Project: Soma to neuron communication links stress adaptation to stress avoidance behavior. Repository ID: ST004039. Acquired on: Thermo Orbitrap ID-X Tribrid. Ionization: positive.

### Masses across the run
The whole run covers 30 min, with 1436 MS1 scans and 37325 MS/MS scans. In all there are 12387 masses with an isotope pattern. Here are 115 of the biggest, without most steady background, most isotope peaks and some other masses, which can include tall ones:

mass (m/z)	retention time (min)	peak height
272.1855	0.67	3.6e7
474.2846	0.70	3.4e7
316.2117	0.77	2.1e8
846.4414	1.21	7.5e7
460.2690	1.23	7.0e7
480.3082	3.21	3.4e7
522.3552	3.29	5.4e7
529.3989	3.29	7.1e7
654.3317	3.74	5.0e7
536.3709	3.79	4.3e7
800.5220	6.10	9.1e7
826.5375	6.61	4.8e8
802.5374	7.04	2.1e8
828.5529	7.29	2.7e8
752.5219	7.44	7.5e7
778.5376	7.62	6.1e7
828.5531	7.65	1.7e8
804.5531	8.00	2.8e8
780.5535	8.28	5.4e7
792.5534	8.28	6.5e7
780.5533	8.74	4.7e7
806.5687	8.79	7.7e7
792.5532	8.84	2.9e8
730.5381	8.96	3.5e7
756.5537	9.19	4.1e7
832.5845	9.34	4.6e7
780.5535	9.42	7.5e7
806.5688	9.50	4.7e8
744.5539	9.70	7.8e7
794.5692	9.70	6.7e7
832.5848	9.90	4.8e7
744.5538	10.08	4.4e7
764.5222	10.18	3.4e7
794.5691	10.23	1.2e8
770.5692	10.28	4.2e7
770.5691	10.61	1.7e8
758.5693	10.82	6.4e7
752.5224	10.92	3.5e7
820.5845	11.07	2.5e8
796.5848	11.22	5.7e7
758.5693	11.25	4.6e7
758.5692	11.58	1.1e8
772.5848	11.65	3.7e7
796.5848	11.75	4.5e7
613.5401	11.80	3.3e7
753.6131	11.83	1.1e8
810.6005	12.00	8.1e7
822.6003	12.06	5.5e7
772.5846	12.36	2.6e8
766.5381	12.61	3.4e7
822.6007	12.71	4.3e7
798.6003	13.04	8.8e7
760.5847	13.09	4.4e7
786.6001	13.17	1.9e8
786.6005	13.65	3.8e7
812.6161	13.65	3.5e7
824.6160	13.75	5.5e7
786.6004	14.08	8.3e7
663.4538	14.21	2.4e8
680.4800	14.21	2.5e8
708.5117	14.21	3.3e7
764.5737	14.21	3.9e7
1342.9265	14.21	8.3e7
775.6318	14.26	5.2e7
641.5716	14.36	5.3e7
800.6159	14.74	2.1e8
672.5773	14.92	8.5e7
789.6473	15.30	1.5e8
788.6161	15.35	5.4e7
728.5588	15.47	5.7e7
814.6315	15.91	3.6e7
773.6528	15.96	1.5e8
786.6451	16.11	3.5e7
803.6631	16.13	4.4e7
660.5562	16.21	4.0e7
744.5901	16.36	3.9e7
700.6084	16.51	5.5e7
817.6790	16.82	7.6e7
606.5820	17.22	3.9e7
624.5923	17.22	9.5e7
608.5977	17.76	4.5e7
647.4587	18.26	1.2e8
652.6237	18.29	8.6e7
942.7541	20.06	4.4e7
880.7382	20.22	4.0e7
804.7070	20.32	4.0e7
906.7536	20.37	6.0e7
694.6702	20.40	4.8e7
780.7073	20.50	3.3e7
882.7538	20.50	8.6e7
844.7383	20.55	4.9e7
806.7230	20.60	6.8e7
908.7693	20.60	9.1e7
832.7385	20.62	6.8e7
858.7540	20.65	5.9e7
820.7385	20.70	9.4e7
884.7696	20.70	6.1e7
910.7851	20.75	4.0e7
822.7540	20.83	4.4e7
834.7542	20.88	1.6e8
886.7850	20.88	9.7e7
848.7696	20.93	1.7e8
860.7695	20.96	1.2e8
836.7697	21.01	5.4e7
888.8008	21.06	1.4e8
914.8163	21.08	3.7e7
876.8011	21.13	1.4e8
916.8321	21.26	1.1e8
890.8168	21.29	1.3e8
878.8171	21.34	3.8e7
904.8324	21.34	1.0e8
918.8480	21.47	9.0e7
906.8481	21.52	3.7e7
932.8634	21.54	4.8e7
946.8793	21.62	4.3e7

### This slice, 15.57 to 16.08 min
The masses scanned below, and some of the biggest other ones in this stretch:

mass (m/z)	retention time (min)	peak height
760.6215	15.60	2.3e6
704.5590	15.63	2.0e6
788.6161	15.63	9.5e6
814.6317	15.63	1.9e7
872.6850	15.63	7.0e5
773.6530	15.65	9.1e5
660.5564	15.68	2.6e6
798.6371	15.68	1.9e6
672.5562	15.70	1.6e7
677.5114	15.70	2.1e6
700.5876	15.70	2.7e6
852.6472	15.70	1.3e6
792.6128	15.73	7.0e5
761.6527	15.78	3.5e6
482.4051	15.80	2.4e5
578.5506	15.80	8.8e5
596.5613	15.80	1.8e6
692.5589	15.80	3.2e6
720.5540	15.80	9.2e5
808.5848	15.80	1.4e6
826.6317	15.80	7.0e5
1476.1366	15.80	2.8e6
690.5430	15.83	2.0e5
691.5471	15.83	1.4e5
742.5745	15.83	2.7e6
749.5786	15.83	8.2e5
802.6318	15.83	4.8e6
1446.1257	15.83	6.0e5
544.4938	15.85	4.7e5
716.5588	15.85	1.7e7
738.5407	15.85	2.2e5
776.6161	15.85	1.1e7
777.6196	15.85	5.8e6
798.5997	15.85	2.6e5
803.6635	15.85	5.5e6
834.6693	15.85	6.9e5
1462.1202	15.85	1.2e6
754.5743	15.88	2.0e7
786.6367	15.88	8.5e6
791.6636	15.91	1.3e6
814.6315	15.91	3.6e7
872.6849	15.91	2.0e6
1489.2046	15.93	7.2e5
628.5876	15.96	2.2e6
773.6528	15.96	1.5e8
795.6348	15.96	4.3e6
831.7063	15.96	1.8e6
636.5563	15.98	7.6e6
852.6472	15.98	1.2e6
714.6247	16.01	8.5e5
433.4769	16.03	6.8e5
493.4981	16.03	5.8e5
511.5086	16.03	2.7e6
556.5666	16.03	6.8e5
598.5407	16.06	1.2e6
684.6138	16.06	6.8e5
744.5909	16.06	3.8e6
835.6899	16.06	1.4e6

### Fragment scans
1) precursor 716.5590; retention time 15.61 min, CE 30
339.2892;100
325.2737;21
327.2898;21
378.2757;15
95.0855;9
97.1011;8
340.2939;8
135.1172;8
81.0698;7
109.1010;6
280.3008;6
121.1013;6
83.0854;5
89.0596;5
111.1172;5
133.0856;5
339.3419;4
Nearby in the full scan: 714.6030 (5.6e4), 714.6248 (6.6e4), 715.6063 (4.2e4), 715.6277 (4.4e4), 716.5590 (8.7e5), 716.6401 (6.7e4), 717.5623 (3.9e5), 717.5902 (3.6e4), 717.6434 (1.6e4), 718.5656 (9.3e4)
C40H79NO7P+; most likely C40H78NO7P as [M+H]+. No structure assigned. (p = 0.94).
Peaks: m/z 378.2757 C19H41NO4P+ | m/z 339.2892 C21H39O3+ | m/z 325.2737 C20H37O3+ | m/z 135.1172 C10H15+ | m/z 121.1013 C9H13+ | m/z 111.1172 C8H15+ | m/z 109.1010 C8H13+ | m/z 97.1011 C7H13+ | m/z 95.0855 C7H11+ | m/z 83.0854 C6H11+ | m/z 81.0698 C6H9+

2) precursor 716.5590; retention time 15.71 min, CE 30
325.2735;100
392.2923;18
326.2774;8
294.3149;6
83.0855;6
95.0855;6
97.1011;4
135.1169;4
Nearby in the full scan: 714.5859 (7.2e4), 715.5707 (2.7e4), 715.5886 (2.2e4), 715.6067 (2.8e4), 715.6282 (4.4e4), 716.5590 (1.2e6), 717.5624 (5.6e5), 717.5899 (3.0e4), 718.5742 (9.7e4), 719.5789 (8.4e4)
Ion formula C40H79NO7P+; adduct and structure open. (p = 0.99).
Peaks: m/z 392.2923 C20H43NO4P+ | m/z 325.2735 C20H37O3+ | m/z 294.3149 C20H40N+ | m/z 135.1169 C10H15+ | m/z 97.1011 C7H13+ | m/z 95.0855 C7H11+ | m/z 83.0855 C6H11+

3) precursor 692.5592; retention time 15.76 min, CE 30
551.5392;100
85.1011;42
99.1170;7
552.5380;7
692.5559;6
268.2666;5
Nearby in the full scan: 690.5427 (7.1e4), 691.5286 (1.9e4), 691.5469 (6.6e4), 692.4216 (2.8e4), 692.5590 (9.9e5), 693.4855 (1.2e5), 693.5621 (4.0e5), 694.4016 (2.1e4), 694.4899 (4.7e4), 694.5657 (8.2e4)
Ion formula C38H79NO7P+; adduct and structure open. (p = 0.96).
Peaks: m/z 692.5559 C38H79NO7P+ (precursor) | m/z 551.5392 C36H71O3+ | m/z 99.1170 C7H15+ | m/z 85.1011 C6H13+

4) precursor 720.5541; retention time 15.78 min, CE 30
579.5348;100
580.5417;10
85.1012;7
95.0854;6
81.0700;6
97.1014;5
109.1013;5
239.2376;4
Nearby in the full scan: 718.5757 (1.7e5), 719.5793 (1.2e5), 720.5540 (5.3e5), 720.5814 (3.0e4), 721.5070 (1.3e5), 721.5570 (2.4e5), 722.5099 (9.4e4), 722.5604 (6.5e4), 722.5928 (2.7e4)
PE 34:0, C39H78NO8P, [M+H]+; phosphatidylethanolamine by its class-specific fragments. Only the total of carbons and double bonds is known.
Peaks: m/z 579.5348 C37H71O4+ | m/z 109.1013 C8H13+ | m/z 97.1014 C7H13+ | m/z 95.0854 C7H11+ | m/z 85.1012 C6H13+ | m/z 81.0700 C6H9+

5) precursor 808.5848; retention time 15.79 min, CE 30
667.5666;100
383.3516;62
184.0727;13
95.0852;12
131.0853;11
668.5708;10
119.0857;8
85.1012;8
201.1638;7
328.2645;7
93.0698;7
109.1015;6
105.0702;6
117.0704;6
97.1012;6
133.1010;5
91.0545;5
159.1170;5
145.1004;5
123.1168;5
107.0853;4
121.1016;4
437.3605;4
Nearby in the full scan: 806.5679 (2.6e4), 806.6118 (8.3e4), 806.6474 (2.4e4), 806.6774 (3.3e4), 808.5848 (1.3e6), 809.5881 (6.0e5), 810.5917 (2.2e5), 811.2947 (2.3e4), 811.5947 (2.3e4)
Ion formula C46H83NO8P+; adduct and structure open. (p = 1.00).
Peaks: m/z 667.5666 C44H75O4+ | m/z 437.3605 C27H49O4+ | m/z 383.3516 C24H47O3+ | m/z 201.1638 C15H21+ | m/z 184.0727 C5H15NO4P+ | m/z 159.1170 C12H15+ | m/z 145.1004 C11H13+ | m/z 133.1010 C10H13+ | m/z 131.0853 C10H11+ | m/z 123.1168 C9H15+ | m/z 121.1016 C9H13+ | m/z 119.0857 C9H11+ | m/z 117.0704 C9H9+ | m/z 109.1015 C8H13+ | m/z 107.0853 C8H11+ | m/z 105.0702 C8H9+ | m/z 97.1012 C7H13+ | m/z 95.0852 C7H11+ | m/z 93.0698 C7H9+ | m/z 91.0545 C7H7+ | m/z 85.1012 C6H13+

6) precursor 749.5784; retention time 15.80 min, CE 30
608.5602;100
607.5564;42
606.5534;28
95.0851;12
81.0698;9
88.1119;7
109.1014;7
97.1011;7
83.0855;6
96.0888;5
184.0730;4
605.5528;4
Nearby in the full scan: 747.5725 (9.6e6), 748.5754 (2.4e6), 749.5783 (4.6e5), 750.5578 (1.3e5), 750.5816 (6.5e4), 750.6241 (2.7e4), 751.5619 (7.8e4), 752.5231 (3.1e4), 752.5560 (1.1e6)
Low-mass fragments fit 109.1014 C8H13+, 97.1011 C7H13+, 95.0851 C7H11+, 88.1119 C5H14N+, 83.0855 C6H11+, 81.0698 C6H9+.

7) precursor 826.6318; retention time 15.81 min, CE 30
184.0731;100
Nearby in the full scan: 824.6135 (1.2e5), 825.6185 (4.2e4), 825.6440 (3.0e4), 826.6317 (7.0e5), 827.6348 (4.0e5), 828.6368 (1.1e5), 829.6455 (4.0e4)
Ion formula probably C47H89NO8P+.
Peaks: m/z 184.0731 C5H15NO4P+

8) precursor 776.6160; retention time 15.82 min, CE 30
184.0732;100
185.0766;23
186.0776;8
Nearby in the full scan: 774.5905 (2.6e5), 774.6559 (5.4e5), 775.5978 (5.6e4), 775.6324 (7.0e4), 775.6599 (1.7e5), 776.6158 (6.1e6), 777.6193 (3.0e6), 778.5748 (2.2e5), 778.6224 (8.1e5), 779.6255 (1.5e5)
Level 3: PC 35:0 | C43H86NO8P | [M+H]+. Sum composition; the individual chains are not resolved.
Peaks: m/z 184.0732 C5H15NO4P+

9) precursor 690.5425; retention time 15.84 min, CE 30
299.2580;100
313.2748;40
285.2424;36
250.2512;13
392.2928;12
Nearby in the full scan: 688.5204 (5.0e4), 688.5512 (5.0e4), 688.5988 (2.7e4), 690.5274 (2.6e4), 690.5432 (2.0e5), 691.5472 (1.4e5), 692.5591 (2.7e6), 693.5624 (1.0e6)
C38H77NO7P+; most likely C38H76NO7P as [M+H]+. No structure assigned. (p = 0.95).
Peaks: m/z 392.2928 C20H43NO4P+ | m/z 313.2748 C22H35N+• | m/z 299.2580 C18H35O3+ | m/z 285.2424 C17H33O3+

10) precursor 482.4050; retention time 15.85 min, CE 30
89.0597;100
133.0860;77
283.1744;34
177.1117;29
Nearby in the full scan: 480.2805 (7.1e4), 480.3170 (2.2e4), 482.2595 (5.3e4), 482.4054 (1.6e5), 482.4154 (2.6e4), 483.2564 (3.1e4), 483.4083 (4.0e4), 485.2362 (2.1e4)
C25H56NO7+; most likely C25H52O7 as [M+NH4]+. No structure assigned. (p = 0.93). Likely class: Organooxygen compounds.
Peaks: m/z 283.1744 C12H27O7+
Possible structures for C25H52O7 [M+NH4]+ (probability): CCCCCCCCCCCCCOCCOCCOCCOCCOCCOCCO: 0.28 | CCCCCCCCCCCC(C)OCCOCCOCCOCCOCCOCCO (in silico): 0.06 | none of these: 0.66

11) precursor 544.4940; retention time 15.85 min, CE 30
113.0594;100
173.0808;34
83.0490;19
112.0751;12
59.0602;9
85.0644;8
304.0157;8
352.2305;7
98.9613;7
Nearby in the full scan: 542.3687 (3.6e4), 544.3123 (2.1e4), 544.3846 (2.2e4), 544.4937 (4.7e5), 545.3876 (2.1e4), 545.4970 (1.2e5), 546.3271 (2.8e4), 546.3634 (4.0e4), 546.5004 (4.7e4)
Ion formula C32H66NO5+; adduct and structure open. (p = 0.93).
Peaks: m/z 173.0808 C8H13O4+ | m/z 113.0594 C6H9O2+ | m/z 85.0644 C5H9O+ | m/z 83.0490 C5H7O+

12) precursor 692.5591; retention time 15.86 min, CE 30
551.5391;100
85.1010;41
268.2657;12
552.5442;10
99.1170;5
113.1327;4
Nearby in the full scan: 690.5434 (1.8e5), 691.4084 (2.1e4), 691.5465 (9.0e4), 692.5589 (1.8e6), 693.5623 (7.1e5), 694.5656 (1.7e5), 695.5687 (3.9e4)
Ion formula C38H79NO7P+; adduct and structure open. (p = 0.96). Likely class: Glycerophospholipids.
Peaks: m/z 551.5391 C36H71O3+ | m/z 113.1327 C8H17+ | m/z 99.1170 C7H15+ | m/z 85.1010 C6H13+

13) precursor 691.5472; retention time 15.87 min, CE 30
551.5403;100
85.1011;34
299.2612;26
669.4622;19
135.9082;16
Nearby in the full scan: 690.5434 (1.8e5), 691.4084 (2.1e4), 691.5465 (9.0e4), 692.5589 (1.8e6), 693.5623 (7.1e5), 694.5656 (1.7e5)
[M+H]+ of PE O-33:1, C38H76NO7P. What was isolated is the M+1 isotope of that ion. (p = 0.91)

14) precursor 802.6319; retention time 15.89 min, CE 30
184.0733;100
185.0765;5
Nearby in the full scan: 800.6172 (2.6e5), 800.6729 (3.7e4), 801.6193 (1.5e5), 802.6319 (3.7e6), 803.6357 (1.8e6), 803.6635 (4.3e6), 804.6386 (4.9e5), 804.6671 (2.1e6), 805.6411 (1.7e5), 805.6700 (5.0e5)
Level 3: PC 37:1 | C45H88NO8P | [M+H]+. Only the total of carbons and double bonds is known.
Peaks: m/z 184.0733 C5H15NO4P+

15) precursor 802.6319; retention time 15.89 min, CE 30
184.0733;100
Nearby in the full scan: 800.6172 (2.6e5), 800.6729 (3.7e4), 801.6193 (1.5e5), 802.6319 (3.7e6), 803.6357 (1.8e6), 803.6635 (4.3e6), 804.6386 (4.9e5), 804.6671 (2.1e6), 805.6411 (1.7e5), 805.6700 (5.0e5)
[M+H]+ of PC 37:1, C45H88NO8P. (p = 1.00).
Peaks: m/z 184.0733 C5H15NO4P+

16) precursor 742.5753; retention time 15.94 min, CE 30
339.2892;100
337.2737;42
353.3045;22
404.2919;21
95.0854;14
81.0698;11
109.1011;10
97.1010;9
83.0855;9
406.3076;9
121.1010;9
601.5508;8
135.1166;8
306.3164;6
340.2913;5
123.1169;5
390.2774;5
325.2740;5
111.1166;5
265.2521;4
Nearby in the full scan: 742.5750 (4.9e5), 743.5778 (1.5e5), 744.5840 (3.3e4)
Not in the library, but it fragments like PE O-35:2 offset by +26.0157 = +C2H2. 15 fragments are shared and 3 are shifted. Likely C42H80NO7P, observed as [M+H]+. The scaffold is a hypothesis.
Peaks: m/z 404.2919 C21H43NO4P+ | m/z 390.2774 C27H36NO+ | m/z 353.3045 C22H41O3+ | m/z 339.2892 C21H39O3+ | m/z 325.2740 C20H37O3+ | m/z 265.2521 C18H33O+ | m/z 135.1166 C10H15+ | m/z 123.1169 C9H15+ | m/z 121.1010 C9H13+ | m/z 111.1166 C8H15+ | m/z 109.1011 C8H13+ | m/z 97.1010 C7H13+ | m/z 95.0854 C7H11+

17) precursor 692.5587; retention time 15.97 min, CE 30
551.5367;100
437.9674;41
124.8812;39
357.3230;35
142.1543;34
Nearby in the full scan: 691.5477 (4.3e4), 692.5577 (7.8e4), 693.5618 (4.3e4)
Ion formula probably C38H79NO7P+.

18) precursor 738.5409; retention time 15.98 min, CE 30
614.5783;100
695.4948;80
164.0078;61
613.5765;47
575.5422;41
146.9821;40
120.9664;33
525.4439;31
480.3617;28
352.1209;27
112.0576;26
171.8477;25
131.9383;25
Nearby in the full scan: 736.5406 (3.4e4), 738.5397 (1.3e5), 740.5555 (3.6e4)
This mass peaks at the same time as that of scan 1, and the two masses fit one molecule, C40H78NO7P, as [M+H]+ there and [M+Na]+ here. The ion is then C40H78NNaO7P+.

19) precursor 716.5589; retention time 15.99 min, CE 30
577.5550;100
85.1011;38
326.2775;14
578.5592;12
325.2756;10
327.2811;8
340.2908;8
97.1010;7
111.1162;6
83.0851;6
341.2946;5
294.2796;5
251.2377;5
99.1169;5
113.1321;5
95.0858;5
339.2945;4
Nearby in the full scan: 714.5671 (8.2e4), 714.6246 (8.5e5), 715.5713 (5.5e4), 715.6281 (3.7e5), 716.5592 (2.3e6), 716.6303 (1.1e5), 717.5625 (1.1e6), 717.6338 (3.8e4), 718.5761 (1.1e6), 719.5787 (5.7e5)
Ion formula probably C40H79NO7P+. (p = 0.74).
Peaks: m/z 577.5550 C38H73O3+ | m/z 113.1321 C8H17+ | m/z 111.1162 C8H15+ | m/z 99.1169 C7H15+ | m/z 97.1010 C7H13+ | m/z 95.0858 C7H11+ | m/z 85.1011 C6H13+ | m/z 83.0851 C6H11+

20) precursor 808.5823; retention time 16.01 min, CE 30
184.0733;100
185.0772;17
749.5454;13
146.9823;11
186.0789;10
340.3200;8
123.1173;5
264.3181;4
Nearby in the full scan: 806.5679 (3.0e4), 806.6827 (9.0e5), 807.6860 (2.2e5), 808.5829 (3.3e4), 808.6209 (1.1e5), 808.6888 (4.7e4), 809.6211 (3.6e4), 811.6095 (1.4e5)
Ion formula probably C44H84NNaO8P+. (p = 0.52) The spectrum may be mixed.
Peaks: m/z 340.3200 C21H42NO2+ | m/z 146.9823 C2H5NaO4P+ | m/z 123.1173 C9H15+

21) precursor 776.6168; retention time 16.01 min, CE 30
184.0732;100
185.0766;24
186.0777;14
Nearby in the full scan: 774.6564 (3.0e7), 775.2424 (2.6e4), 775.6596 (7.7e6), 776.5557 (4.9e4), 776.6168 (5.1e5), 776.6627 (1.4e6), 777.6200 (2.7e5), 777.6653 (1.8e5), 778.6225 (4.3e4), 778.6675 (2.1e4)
C43H87NO8P+; most likely C43H86NO8P as [M+H]+. No structure assigned. (p = 1.00). Likely class: Glycerophospholipids.
Peaks: m/z 184.0732 C5H15NO4P+

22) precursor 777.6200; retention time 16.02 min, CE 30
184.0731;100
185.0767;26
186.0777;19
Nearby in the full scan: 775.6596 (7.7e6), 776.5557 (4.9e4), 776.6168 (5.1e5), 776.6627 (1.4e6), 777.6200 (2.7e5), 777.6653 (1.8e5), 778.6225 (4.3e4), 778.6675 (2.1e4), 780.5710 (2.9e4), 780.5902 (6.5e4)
Likely the lipid PC 35:0 (C43H86NO8P, [M+H]+). What was isolated is the M+1 isotope of that ion. (p = 0.71)

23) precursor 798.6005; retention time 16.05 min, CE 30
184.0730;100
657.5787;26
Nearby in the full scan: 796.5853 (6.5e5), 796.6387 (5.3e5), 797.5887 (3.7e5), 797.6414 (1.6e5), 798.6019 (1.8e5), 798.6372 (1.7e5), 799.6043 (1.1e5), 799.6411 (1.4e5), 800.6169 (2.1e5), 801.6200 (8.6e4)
This mass peaks at the same time as that of scan 8, and together they fit one molecule, C43H86NO8P, as [M+H]+ there and [M+Na]+ here. From this scan alone: Ion formula C45H85NO8P+; adduct and structure open. (p = 0.99).
Peaks: m/z 657.5787 C43H77O4+ | m/z 184.0730 C5H15NO4P+

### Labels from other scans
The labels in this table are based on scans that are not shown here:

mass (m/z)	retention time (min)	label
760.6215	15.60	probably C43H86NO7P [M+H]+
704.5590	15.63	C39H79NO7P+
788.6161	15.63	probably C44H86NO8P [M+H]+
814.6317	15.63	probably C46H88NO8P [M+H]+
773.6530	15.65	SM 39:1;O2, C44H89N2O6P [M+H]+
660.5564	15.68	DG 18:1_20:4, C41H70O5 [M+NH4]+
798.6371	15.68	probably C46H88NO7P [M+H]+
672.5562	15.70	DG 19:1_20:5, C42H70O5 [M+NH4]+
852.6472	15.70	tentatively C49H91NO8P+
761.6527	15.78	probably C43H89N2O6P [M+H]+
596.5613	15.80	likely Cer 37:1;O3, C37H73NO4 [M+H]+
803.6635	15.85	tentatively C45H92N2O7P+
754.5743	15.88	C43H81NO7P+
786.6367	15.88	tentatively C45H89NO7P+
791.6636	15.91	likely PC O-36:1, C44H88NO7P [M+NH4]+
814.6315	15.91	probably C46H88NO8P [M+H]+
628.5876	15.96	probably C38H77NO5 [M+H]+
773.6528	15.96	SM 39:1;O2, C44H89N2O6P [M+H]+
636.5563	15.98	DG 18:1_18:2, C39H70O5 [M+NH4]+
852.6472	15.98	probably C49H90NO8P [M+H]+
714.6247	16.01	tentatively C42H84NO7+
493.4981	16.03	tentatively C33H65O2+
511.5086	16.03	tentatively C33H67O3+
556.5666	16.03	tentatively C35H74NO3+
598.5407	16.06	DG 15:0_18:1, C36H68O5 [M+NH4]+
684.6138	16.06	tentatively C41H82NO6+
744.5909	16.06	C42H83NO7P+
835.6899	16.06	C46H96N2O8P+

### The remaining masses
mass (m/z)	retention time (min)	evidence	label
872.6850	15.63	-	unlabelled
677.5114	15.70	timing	probably [M+Na]+ of the molecule that gives 672.5562 (DG 19:1_20:5)
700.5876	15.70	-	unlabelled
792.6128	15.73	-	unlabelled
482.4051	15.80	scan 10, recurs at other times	probably C25H52O7 [M+NH4]+ (perhaps background, or a peak's tail)
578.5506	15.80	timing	probably [M+H-H2O]+ of the molecule that gives 596.5613 (likely Cer 37:1;O3)
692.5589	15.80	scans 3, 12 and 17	C38H79NO7P+
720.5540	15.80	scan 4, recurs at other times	PE 34:0, C39H78NO8P [M+H]+ (perhaps background, or a peak's tail)
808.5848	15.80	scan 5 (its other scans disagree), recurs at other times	C46H83NO8P+ (perhaps background, or a peak's tail)
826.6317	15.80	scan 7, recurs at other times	tentatively C47H89NO8P+ (perhaps background, or a peak's tail)
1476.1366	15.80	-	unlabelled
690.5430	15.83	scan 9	probably C38H76NO7P [M+H]+
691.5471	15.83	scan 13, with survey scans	probably an isotope peak of 690.5430
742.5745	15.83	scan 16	probably C42H80NO7P [M+H]+
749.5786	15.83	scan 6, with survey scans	probably an isotope peak of 746.5693
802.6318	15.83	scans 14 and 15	PC 37:1, C45H88NO8P [M+H]+
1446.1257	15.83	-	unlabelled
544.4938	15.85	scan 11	C32H66NO5+
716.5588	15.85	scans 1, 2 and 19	probably C40H78NO7P [M+H]+
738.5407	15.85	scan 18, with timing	probably [M+Na]+ of the molecule that gives 716.5588 (C40H78NO7P)
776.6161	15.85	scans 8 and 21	PC 35:0, C43H86NO8P [M+H]+
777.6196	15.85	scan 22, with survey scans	probably an isotope peak of 776.6161
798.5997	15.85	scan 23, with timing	C45H85NO8P+, though it may just be [M+Na]+ of the molecule that gives 776.6161 (PC 35:0)
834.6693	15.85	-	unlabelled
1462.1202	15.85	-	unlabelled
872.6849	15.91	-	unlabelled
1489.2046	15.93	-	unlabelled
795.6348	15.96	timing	probably [M+Na]+ of the molecule that gives 773.6528 (SM 39:1;O2)
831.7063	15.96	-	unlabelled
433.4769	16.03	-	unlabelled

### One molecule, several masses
- At 15.70 min, 2 masses probably come from one molecule, DG 19:1_20:5 (C42H70O5): 672.5562 [M+NH4]+ and 677.5114 [M+Na]+.
- At 15.80 min, 2 masses probably come from one molecule, likely Cer 37:1;O3 (C37H73NO4): 596.5613 [M+H]+ and 578.5506 [M+H-H2O]+.
- At 15.85 min, 2 masses probably come from one molecule, C40H78NO7P: 716.5588 [M+H]+ and 738.5407 [M+Na]+.
- At 15.96 min, 2 masses probably come from one molecule, SM 39:1;O2 (C44H89N2O6P): 773.6528 [M+H]+ and 795.6348 [M+Na]+.